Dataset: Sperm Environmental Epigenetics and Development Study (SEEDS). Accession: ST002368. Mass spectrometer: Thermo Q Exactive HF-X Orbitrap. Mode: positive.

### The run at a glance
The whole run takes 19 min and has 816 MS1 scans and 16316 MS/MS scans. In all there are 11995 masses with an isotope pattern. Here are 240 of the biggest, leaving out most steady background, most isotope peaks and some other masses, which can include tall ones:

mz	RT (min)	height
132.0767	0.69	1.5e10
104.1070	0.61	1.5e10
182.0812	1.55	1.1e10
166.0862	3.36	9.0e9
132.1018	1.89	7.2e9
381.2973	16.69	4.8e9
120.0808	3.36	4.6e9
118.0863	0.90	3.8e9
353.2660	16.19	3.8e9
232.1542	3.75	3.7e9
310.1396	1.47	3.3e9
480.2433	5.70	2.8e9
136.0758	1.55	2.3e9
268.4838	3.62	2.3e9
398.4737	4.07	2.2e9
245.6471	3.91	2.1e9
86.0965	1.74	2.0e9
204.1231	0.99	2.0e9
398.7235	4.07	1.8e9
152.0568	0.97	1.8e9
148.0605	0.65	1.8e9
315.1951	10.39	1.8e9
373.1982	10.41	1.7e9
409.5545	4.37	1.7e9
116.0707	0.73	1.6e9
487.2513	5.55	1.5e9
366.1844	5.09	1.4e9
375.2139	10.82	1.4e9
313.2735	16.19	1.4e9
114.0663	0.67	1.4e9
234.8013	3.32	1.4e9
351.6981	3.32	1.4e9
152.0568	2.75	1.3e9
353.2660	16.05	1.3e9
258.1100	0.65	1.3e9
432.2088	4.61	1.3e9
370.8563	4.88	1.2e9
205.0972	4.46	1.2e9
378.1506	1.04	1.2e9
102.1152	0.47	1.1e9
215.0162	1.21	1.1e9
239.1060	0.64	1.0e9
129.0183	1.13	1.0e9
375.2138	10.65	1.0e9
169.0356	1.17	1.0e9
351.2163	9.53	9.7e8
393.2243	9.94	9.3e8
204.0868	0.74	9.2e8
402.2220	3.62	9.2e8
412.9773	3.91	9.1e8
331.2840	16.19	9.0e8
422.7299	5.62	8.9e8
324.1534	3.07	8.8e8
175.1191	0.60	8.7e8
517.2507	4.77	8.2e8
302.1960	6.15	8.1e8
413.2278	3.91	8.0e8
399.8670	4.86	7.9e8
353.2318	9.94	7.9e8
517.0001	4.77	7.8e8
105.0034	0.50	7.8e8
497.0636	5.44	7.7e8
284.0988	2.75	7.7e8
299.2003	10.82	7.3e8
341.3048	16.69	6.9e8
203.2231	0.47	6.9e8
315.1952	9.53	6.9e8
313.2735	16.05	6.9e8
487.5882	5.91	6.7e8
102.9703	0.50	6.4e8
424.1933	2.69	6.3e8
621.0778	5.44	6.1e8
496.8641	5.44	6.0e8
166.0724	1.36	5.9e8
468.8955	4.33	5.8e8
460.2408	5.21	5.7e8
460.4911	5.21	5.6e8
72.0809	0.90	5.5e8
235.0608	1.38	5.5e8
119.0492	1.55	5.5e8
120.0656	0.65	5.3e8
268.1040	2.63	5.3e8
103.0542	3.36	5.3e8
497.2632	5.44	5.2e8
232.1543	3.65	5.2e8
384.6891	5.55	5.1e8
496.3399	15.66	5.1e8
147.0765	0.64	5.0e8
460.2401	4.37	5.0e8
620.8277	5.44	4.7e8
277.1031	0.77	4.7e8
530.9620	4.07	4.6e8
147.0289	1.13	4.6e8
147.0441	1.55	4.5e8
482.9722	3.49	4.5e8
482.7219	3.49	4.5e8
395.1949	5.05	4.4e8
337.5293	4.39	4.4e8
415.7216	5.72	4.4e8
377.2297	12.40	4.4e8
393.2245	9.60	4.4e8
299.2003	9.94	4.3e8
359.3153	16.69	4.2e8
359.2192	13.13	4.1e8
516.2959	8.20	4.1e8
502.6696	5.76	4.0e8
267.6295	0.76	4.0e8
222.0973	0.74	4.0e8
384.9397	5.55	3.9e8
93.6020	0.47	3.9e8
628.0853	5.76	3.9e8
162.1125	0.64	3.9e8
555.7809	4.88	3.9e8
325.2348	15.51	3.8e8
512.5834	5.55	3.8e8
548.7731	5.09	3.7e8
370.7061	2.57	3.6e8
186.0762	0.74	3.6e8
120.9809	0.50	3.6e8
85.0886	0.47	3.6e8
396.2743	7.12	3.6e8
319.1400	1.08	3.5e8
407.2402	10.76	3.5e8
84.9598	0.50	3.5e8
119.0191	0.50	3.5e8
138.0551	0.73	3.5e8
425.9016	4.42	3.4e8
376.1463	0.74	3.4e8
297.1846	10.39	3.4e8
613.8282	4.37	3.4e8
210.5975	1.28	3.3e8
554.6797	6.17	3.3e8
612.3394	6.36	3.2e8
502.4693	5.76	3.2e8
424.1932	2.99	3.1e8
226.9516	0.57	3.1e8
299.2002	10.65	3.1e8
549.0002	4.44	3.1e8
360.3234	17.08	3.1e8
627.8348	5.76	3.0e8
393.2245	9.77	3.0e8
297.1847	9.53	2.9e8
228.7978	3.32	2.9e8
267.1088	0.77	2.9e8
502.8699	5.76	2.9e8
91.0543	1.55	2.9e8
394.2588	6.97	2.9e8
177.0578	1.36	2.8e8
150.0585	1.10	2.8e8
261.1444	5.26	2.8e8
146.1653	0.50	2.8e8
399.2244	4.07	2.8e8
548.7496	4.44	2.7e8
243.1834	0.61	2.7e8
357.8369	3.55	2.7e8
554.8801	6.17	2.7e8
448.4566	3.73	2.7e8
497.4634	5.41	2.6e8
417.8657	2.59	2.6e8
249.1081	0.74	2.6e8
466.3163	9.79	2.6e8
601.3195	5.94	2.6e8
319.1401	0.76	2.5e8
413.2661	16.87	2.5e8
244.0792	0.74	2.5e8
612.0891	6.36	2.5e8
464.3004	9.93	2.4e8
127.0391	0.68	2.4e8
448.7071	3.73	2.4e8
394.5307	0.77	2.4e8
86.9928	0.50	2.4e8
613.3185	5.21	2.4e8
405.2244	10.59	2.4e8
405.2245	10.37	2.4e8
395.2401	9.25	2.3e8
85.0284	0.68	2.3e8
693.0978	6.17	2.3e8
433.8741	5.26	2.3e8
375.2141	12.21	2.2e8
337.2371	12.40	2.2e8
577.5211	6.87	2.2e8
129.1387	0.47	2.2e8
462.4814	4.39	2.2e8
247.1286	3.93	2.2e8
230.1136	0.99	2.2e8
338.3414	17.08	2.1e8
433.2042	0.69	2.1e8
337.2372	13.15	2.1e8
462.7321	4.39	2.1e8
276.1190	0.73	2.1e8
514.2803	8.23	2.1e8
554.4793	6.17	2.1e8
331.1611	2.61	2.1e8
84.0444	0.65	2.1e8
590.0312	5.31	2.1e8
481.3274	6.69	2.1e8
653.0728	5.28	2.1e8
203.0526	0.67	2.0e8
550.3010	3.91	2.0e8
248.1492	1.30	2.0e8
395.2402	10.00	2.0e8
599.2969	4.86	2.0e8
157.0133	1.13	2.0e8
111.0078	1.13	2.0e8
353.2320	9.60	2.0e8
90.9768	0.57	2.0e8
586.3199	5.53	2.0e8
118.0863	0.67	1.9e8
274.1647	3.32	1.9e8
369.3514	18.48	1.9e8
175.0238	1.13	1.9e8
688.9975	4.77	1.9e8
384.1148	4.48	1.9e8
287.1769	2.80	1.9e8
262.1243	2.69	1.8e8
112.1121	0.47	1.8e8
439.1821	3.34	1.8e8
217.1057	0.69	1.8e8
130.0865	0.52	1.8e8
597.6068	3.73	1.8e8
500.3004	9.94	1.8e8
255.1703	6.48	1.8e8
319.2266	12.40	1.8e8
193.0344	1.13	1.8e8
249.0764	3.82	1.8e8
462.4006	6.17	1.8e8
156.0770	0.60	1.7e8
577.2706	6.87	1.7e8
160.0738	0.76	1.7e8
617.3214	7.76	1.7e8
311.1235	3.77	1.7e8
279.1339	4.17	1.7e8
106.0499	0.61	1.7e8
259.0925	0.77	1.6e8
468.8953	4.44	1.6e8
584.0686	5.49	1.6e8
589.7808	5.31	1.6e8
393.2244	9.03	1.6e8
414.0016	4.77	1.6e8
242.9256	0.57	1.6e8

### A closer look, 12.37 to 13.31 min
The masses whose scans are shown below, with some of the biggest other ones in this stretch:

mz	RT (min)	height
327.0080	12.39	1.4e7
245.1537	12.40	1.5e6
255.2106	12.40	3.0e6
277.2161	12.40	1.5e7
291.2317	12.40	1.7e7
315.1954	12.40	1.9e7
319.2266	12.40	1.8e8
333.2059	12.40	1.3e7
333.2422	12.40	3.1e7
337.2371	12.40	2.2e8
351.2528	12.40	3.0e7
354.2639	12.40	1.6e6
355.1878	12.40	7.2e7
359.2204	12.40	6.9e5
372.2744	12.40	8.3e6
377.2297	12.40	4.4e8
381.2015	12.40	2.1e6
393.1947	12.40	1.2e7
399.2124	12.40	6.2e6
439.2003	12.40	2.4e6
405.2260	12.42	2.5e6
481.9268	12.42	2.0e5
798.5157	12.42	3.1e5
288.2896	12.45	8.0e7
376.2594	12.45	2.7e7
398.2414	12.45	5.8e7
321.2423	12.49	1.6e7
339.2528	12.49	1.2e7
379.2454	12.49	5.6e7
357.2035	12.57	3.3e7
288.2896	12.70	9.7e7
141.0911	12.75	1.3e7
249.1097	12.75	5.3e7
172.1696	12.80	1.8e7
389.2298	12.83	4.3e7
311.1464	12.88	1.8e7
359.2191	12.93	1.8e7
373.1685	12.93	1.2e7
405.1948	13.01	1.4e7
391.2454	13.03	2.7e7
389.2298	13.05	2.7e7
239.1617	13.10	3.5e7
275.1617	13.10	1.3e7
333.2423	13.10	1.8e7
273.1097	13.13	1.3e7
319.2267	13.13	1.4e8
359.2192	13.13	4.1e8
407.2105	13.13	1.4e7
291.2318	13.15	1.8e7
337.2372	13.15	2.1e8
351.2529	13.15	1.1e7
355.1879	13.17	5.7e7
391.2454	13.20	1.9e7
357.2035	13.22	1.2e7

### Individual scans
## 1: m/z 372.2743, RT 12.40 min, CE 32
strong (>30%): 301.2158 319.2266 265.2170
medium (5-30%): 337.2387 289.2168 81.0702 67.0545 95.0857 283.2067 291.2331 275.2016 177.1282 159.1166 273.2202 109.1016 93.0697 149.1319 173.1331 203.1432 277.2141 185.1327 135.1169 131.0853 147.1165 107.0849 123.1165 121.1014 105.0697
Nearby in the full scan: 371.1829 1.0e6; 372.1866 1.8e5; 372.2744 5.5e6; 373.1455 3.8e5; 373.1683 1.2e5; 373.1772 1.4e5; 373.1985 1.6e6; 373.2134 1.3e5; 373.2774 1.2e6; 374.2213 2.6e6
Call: Likely formula C20H34O5 ([M+NH4]+, ion C20H38NO5+). (p = 1.00). Likely class: Fatty Acyls.
Peak assignments: 337.2387 C20H33O4+; 319.2266 C20H31O3+; 301.2158 C20H29O2+; 291.2331 C19H31O2+; 289.2168 C19H29O2+; 283.2067 C20H27O+; 275.2016 C18H27O2+; 265.2170 C17H29O2+; 203.1432 C14H19O+; 185.1327 C14H17+; 177.1282 C12H17O+; 173.1331 C13H17+; 159.1166 C12H15+; 149.1319 C11H17+; 147.1165 C11H15+; 135.1169 C10H15+; 131.0853 C10H11+; 123.1165 C9H15+; 121.1014 C9H13+; 109.1016 C8H13+; 107.0849 C8H11+; 105.0697 C8H9+; 95.0857 C7H11+; 93.0697 C7H9+; 81.0702 C6H9+; 67.0545 C5H7+

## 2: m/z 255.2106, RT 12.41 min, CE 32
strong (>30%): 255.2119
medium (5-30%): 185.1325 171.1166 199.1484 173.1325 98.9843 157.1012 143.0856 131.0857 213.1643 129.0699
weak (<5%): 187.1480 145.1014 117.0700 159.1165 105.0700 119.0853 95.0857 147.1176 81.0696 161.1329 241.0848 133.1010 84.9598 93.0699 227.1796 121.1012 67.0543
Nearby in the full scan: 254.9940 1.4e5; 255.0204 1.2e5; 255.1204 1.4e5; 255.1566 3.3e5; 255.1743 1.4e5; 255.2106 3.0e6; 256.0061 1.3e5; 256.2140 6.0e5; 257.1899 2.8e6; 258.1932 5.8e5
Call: The ion is C19H27+. (p = 0.99).
Peak assignments: 255.2119 C19H27+ precursor; 227.1796 C17H23+; 213.1643 C16H21+; 199.1484 C15H19+; 187.1480 C14H19+; 185.1325 C14H17+; 173.1325 C13H17+; 171.1166 C13H15+; 161.1329 C12H17+; 159.1165 C12H15+; 157.1012 C12H13+; 147.1176 C11H15+; 145.1014 C11H13+; 143.0856 C11H11+; 133.1010 C10H13+; 131.0857 C10H11+; 129.0699 C10H9+; 121.1012 C9H13+; 119.0853 C9H11+; 117.0700 C9H9+; 105.0700 C8H9+; 95.0857 C7H11+; 93.0699 C7H9+; 81.0696 C6H9+; 67.0543 C5H7+

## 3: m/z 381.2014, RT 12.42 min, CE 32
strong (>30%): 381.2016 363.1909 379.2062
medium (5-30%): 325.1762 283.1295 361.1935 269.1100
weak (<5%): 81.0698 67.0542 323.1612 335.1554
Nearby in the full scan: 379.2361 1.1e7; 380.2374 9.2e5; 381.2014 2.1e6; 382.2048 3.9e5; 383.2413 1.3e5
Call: Losses from the precursor: H2O to 363.1909. By mass alone: 81.0698 C6H9+, 67.0542 C5H7+.

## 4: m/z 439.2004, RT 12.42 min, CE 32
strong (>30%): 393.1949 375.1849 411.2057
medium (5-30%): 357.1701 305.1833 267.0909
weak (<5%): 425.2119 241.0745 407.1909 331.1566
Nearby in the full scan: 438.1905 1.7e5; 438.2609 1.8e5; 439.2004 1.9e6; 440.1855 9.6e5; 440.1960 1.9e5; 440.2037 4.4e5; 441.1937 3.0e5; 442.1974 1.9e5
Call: Losses from the precursor: CO to 411.2057, CH2O2 to 393.1949, CH2O2 + H2O to 375.1849.

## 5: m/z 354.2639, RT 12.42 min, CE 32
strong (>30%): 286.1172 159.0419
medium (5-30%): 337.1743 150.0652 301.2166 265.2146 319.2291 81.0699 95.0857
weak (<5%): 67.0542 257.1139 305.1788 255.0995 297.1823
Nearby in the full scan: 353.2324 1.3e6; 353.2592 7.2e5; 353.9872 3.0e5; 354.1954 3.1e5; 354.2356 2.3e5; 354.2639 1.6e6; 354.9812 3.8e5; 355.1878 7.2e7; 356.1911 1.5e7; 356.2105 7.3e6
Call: Best ion formula, uncertain: C20H36NO4+. Some main peaks are unassigned, so the spectrum may be mixed.

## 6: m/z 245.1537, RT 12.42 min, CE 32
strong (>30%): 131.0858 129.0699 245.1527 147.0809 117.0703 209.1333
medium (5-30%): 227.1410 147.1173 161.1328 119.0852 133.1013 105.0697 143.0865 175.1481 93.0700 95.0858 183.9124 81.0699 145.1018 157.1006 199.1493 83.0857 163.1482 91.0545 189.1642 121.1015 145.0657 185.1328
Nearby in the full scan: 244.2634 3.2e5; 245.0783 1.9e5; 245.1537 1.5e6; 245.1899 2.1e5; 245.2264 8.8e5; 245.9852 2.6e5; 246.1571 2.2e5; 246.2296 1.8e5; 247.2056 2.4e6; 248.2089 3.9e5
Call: The ion is C16H21O2+. (p = 0.99).
Peak assignments: 245.1527 C16H21O2+ precursor; 209.1333 C16H17+; 199.1493 C15H19+; 189.1642 C14H21+; 185.1328 C14H17+; 175.1481 C13H19+; 163.1482 C12H19+; 161.1328 C12H17+; 157.1006 C12H13+; 147.1173 C11H15+; 147.0809 C10H11O+; 145.1018 C11H13+; 145.0657 C10H9O+; 143.0865 C11H11+; 133.1013 C10H13+; 131.0858 C10H11+; 129.0699 C10H9+; 121.1015 C9H13+; 119.0852 C9H11+; 117.0703 C9H9+; 105.0697 C8H9+; 95.0858 C7H11+; 93.0700 C7H9+; 91.0545 C7H7+; 83.0857 C6H11+; 81.0699 C6H9+

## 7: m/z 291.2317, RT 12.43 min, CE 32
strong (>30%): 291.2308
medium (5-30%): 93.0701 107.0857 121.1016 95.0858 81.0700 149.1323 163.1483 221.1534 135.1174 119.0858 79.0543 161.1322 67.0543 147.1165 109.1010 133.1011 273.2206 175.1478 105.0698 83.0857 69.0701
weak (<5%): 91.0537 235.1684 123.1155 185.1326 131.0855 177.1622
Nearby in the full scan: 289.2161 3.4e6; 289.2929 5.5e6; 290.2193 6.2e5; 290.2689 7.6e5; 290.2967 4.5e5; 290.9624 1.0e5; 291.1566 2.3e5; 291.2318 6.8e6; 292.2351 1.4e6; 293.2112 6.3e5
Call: The ion is C19H31O2+. (p = 1.00). Likely class: Fatty Acyls.
Peak assignments: 291.2308 C19H31O2+ precursor; 273.2206 C19H29O+; 221.1534 C14H21O2+; 175.1478 C13H19+; 163.1483 C12H19+; 161.1322 C12H17+; 149.1323 C11H17+; 147.1165 C11H15+; 135.1174 C10H15+; 133.1011 C10H13+; 131.0855 C10H11+; 121.1016 C9H13+; 119.0858 C9H11+; 109.1010 C8H13+; 107.0857 C8H11+; 105.0698 C8H9+; 95.0858 C7H11+; 93.0701 C7H9+; 91.0537 C7H7+; 83.0857 C6H11+; 81.0700 C6H9+; 79.0543 C6H7+; 69.0701 C5H9+; 67.0543 C5H7+

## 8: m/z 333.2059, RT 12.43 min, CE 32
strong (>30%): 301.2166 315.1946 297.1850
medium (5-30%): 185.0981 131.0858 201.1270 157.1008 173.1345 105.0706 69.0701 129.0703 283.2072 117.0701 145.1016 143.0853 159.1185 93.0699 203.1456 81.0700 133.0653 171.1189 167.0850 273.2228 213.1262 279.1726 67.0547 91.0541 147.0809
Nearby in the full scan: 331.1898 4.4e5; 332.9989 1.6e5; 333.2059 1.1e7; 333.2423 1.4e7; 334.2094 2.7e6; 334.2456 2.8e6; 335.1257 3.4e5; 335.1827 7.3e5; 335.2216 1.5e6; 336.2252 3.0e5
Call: The ion is C20H29O4+. (p = 1.00) The spectrum may be mixed.
Peak assignments: 315.1946 C20H27O3+; 297.1850 C20H25O2+; 201.1270 C14H17O+; 167.0850 C13H11+; 157.1008 C12H13+; 147.0809 C10H11O+; 145.1016 C11H13+; 143.0853 C11H11+; 133.0653 C9H9O+; 131.0858 C10H11+; 129.0703 C10H9+; 117.0701 C9H9+; 105.0706 C8H9+; 93.0699 C7H9+; 91.0541 C7H7+; 81.0700 C6H9+; 69.0701 C5H9+; 67.0547 C5H7+

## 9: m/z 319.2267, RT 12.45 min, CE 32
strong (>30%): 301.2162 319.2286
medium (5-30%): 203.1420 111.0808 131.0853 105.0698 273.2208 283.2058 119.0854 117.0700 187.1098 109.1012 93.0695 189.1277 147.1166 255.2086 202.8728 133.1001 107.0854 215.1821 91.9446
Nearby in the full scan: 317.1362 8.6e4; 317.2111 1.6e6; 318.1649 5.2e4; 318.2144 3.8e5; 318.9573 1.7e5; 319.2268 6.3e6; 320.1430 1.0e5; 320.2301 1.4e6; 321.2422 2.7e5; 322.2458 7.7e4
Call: Appears at about the same time as scan 1, and together they fit one molecule, C20H34O5, as [M+NH4]+ there and [M+H-2H2O]+ here. So this ion is probably C20H31O3+.
Peak assignments: 319.2286 C20H31O3+ precursor; 301.2162 C20H29O2+; 283.2058 C20H27O+; 273.2208 C19H29O+; 189.1277 C13H17O+; 147.1166 C11H15+; 131.0853 C10H11+; 119.0854 C9H11+; 117.0700 C9H9+; 111.0808 C7H11O+; 109.1012 C8H13+; 107.0854 C8H11+; 105.0698 C8H9+; 93.0695 C7H9+

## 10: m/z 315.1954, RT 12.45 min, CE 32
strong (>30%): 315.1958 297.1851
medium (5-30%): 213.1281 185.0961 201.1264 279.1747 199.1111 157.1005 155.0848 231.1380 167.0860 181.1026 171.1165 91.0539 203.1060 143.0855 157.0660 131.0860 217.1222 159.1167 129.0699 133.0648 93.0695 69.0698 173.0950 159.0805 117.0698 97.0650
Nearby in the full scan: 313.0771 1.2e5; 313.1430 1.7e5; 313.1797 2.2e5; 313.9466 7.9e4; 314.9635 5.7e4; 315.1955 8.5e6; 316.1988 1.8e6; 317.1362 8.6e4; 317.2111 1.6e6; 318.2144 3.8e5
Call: The ion is C20H27O3+. Possibly formed in the source. (p = 1.00).
Peak assignments: 315.1958 C20H27O3+ precursor; 297.1851 C20H25O2+; 279.1747 C20H23O+; 231.1380 C15H19O2+; 217.1222 C14H17O2+; 213.1281 C15H17O+; 203.1060 C13H15O2+; 199.1111 C14H15O+; 185.0961 C13H13O+; 171.1165 C13H15+; 167.0860 C13H11+; 159.1167 C12H15+; 159.0805 C11H11O+; 157.1005 C12H13+; 155.0848 C12H11+; 143.0855 C11H11+; 133.0648 C9H9O+; 131.0860 C10H11+; 129.0699 C10H9+; 117.0698 C9H9+; 97.0650 C6H9O+; 93.0695 C7H9+; 91.0539 C7H7+; 69.0698 C5H9+

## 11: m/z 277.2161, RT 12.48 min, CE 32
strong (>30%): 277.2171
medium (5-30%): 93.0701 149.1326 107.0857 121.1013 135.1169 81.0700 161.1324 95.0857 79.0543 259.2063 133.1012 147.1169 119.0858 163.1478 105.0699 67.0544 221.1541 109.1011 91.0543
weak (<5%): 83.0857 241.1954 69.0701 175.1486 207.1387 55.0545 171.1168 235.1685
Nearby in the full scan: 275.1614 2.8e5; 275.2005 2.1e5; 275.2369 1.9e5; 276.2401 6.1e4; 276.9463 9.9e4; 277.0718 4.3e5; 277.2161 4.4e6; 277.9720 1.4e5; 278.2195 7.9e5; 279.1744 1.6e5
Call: The ion is C18H29O2+. (p = 1.00).
Peak assignments: 277.2171 C18H29O2+ precursor; 259.2063 C18H27O+; 241.1954 C18H25+; 235.1685 C15H23O2+; 221.1541 C14H21O2+; 207.1387 C13H19O2+; 175.1486 C13H19+; 163.1478 C12H19+; 161.1324 C12H17+; 149.1326 C11H17+; 147.1169 C11H15+; 135.1169 C10H15+; 133.1012 C10H13+; 121.1013 C9H13+; 119.0858 C9H11+; 109.1011 C8H13+; 107.0857 C8H11+; 105.0699 C8H9+; 95.0857 C7H11+; 93.0701 C7H9+; 91.0543 C7H7+; 83.0857 C6H11+; 81.0700 C6H9+; 79.0543 C6H7+; 69.0701 C5H9+; 67.0544 C5H7+; 55.0545 C4H7+

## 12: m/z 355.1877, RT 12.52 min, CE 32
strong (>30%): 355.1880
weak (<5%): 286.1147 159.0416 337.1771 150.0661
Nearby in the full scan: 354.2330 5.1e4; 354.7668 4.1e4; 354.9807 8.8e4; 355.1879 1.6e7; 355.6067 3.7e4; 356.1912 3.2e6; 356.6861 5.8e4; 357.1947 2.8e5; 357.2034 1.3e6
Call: Best ion formula, uncertain: C20H28NaO4+. A better scan would help confirm this. (p = 0.82).
Peak assignments: 355.1880 C20H28NaO4+ precursor; 337.1771 C20H26NaO3+; 159.0416 C8H8NaO2+

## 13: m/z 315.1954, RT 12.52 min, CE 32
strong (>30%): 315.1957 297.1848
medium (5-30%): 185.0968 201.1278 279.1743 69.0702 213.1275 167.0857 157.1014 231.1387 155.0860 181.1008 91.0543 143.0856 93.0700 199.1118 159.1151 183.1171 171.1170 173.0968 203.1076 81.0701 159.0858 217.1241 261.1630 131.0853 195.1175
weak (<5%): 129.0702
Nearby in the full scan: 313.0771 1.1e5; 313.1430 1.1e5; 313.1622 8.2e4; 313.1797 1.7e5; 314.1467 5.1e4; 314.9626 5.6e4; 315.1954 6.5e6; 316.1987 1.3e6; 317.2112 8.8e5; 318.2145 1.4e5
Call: The ion is C20H27O3+. (p = 1.00).
Peak assignments: 315.1957 C20H27O3+ precursor; 297.1848 C20H25O2+; 279.1743 C20H23O+; 261.1630 C20H21+; 231.1387 C15H19O2+; 213.1275 C15H17O+; 203.1076 C13H15O2+; 201.1278 C14H17O+; 199.1118 C14H15O+; 195.1175 C15H15+; 185.0968 C13H13O+; 183.1171 C14H15+; 181.1008 C14H13+; 173.0968 C12H13O+; 171.1170 C13H15+; 167.0857 C13H11+; 157.1014 C12H13+; 155.0860 C12H11+; 143.0856 C11H11+; 131.0853 C10H11+; 129.0702 C10H9+; 93.0700 C7H9+; 91.0543 C7H7+; 81.0701 C6H9+; 69.0702 C5H9+

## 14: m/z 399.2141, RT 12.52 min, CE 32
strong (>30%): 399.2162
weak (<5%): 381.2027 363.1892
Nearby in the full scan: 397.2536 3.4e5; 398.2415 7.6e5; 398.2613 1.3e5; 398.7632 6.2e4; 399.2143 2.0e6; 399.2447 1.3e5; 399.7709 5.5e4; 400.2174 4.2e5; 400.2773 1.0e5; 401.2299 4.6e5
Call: Comes out with scan 1, and together they fit one molecule, C20H34O5, as [M+NH4]+ there and [M+2Na-H]+ here. Going by this scan only: Best ion formula, uncertain: C22H32NaO5+. A better scan would help confirm this. (p = 0.87).
Chance of each structure for C22H32O5 [M+Na]+: CCC=CCC=CCC1C(=O)CC(O)C1C=CC(O)CC=CCCC(=O)O 11%; 4-D4t-NeuroP, CCC=CCC=CCC=CCC1C(=O)CC(O)C1C=CC(O)CCC(=O)O 6%; CCC=CCC1C(=O)CC(O)C1C=CC(O)CC=CCC=CCCC(=O)O 3%; CCC=CCC=CCC1C(O)CC(=O)C1C=CC(O)CC=CCCC(=O)O 3%; CCC=CCC1C(O)CC(=O)C1C=CC(O)CC=CCC=CCCC(=O)O 3%; other 74%
Peak assignments: 399.2162 C22H32NaO5+ precursor; 381.2027 C22H30NaO4+

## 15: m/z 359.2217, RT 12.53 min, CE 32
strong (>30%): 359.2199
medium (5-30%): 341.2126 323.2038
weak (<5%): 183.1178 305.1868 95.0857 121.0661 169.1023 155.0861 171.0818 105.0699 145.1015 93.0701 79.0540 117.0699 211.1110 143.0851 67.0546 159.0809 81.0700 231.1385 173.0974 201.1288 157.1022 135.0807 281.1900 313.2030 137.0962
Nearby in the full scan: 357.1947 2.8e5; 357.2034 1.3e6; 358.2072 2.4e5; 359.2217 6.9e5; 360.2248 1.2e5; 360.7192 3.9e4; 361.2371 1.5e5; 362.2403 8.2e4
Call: Comes out with scan 5, and together they fit one molecule, C20H32O4, as [M+NH4]+ there and [M+Na]+ here. From this scan alone: The ion is C22H31O4+. (p = 1.00).
Chance of each structure: Canrenoic acid, CC12CCC(=O)C=C1C=CC1C2CCC2(C)C1CCC2(O)CCC(=O)O as [M+H]+ 27%; 17-hydroxy-E4-neuroprostane, CCC=CCC(O)C=CC1C(O)CC(=O)C1CC=CCC=CCCC(=O)O as [M+H-H2O]+ 7%; CCC1C(O)CC(=O)C1C=CC(O)CC=CCC=CCC=CCCC(=O)O as [M+H-H2O]+ 4%; other 62%
Peak assignments: 359.2199 C22H31O4+ precursor; 341.2126 C22H29O3+; 281.1900 C20H25O+; 231.1385 C15H19O2+; 211.1110 C15H15O+; 183.1178 C14H15+; 159.0809 C11H11O+; 157.1022 C12H13+; 155.0861 C12H11+; 145.1015 C11H13+; 143.0851 C11H11+; 137.0962 C9H13O+; 135.0807 C9H11O+; 117.0699 C9H9+; 105.0699 C8H9+; 95.0857 C7H11+; 93.0701 C7H9+; 81.0700 C6H9+; 79.0540 C6H7+; 67.0546 C5H7+

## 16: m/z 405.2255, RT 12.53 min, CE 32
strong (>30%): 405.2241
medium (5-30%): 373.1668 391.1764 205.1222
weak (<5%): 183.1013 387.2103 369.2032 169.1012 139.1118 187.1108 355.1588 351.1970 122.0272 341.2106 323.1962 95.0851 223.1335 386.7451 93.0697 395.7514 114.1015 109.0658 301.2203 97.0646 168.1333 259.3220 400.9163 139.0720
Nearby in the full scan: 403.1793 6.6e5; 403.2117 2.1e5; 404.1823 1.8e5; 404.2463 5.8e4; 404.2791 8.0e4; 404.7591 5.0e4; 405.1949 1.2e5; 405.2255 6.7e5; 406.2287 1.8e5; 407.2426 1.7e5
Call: Losses from the precursor: CH2O2 + H2O to 341.2106. By mass alone: 169.1012 C13H13+, 139.1118 C9H15O+, 97.0646 C6H9O+, 95.0851 C7H11+, 93.0697 C7H9+.

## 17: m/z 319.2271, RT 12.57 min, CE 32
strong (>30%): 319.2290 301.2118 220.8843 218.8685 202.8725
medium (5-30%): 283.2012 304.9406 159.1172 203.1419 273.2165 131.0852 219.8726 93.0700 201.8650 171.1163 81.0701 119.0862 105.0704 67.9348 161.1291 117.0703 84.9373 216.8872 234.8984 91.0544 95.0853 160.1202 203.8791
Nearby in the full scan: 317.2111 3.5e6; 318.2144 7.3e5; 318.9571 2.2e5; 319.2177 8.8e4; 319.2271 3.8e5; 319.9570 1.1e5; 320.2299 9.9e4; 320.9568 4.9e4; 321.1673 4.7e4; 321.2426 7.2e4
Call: Appears at about the same time as scan 1, and the two masses fit one molecule, C20H34O5, as [M+NH4]+ there and [M+H-2H2O]+ here. From this scan alone: By mass alone: 159.1172 C12H15+, 131.0852 C10H11+, 119.0862 C9H11+, 117.0703 C9H9+, 105.0704 C8H9+, 95.0853 C7H11+, 93.0700 C7H9+, 91.0544 C7H7+, 81.0701 C6H9+. The spectrum may be mixed.

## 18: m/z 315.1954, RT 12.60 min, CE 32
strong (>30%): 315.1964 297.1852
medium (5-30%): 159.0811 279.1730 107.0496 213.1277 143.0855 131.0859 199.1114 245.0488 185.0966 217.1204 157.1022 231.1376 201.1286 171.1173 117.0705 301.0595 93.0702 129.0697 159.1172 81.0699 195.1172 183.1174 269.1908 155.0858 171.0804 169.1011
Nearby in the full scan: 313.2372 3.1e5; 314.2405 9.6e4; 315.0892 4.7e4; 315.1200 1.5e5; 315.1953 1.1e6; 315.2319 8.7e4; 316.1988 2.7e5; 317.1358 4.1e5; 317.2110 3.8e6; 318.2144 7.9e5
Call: The ion is C20H27O3+. (p = 1.00).
Chance of each structure for C20H28O4 [M+H-H2O]+: PGB3 (LMFA03010141), CCC=CCC(O)C=CC1=C(CC=CCCCC(=O)O)C(=O)CC1 15%; other 85%
Peak assignments: 315.1964 C20H27O3+ precursor; 297.1852 C20H25O2+; 269.1908 C19H25O+; 231.1376 C15H19O2+; 213.1277 C15H17O+; 199.1114 C14H15O+; 195.1172 C15H15+; 185.0966 C13H13O+; 183.1174 C14H15+; 171.1173 C13H15+; 171.0804 C12H11O+; 169.1011 C13H13+; 159.1172 C12H15+; 159.0811 C11H11O+; 157.1022 C12H13+; 155.0858 C12H11+; 143.0855 C11H11+; 131.0859 C10H11+; 129.0697 C10H9+; 117.0705 C9H9+; 107.0496 C7H7O+; 93.0702 C7H9+; 81.0699 C6H9+

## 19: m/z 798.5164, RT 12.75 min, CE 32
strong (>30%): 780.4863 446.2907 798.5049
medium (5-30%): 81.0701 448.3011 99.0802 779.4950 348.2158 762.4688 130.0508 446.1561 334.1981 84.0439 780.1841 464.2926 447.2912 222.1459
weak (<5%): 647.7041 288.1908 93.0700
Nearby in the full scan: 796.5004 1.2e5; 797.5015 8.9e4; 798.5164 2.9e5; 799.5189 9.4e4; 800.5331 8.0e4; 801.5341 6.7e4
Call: By mass alone: 99.0802 C6H11O+, 84.0439 C4H6NO+, 81.0701 C6H9+.

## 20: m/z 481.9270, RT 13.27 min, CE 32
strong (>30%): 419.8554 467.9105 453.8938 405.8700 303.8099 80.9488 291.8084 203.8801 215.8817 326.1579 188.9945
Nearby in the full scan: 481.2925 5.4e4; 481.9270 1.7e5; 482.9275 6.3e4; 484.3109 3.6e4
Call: Likely inorganic or metal-containing ion. (p = 0.65)

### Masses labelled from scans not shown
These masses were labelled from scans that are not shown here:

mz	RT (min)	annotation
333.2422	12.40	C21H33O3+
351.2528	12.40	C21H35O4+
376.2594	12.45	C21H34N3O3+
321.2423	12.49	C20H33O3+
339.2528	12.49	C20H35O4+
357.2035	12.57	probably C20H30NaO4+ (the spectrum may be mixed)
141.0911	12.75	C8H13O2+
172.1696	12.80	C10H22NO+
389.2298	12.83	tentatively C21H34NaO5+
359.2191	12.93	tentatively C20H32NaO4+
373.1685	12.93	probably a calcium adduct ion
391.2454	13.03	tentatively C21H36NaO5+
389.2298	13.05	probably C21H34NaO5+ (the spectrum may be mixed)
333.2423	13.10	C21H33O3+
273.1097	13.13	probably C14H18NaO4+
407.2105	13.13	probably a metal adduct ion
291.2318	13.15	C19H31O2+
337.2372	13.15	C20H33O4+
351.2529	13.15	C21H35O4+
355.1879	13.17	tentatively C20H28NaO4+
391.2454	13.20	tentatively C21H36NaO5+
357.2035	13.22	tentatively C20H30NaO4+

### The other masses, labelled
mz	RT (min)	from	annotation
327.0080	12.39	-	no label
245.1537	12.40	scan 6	C16H21O2+
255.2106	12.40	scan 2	C19H27+
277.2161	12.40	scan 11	C18H29O2+
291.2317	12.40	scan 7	C19H31O2+
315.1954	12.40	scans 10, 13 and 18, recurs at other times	C20H27O3+ (perhaps background, or a peak's tail)
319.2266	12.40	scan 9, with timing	probably [M+H-2H2O]+ of the molecule that gives 372.2744 (C20H34O5)
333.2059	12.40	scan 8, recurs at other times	C20H29O4+ (the spectrum may be mixed) (perhaps background, or a peak's tail)
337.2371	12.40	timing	probably [M+H-H2O]+ of the molecule that gives 372.2744 (C20H34O5)
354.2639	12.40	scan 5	tentatively C20H36NO4+ (the spectrum may be mixed)
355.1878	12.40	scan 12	tentatively C20H28NaO4+
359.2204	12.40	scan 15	C22H31O4+
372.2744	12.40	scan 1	probably C20H34O5 [M+NH4]+
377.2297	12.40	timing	probably [M+Na]+ of the molecule that gives 372.2744 (C20H34O5)
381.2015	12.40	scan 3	no label
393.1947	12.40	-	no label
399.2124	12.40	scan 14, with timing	tentatively C22H32NaO5+, though it may just be [M+2Na-H]+ of the molecule that gives 372.2744 (C20H34O5)
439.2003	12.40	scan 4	no label
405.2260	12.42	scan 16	no label
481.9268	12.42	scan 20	probably an inorganic or metal-containing ion
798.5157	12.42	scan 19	no label
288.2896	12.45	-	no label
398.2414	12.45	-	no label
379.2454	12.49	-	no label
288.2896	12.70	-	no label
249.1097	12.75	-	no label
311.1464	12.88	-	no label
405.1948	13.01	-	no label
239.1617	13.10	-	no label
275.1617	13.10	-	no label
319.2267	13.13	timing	probably [M+H-H2O]+ of the molecule that gives 337.2372 (C20H32O4)
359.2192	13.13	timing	probably [M+Na]+ of the molecule that gives 337.2372 (C20H32O4)

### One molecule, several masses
- At 12.40 min, 4 masses probably come from one molecule, C20H34O5: 372.2744 [M+NH4]+, 377.2297 [M+Na]+, 337.2371 [M+H-H2O]+ and 319.2266 [M+H-2H2O]+.
- At 13.15 min, 3 masses probably come from one molecule, C20H32O4: 337.2372 [M+H]+, 359.2192 [M+Na]+ and 319.2267 [M+H-H2O]+.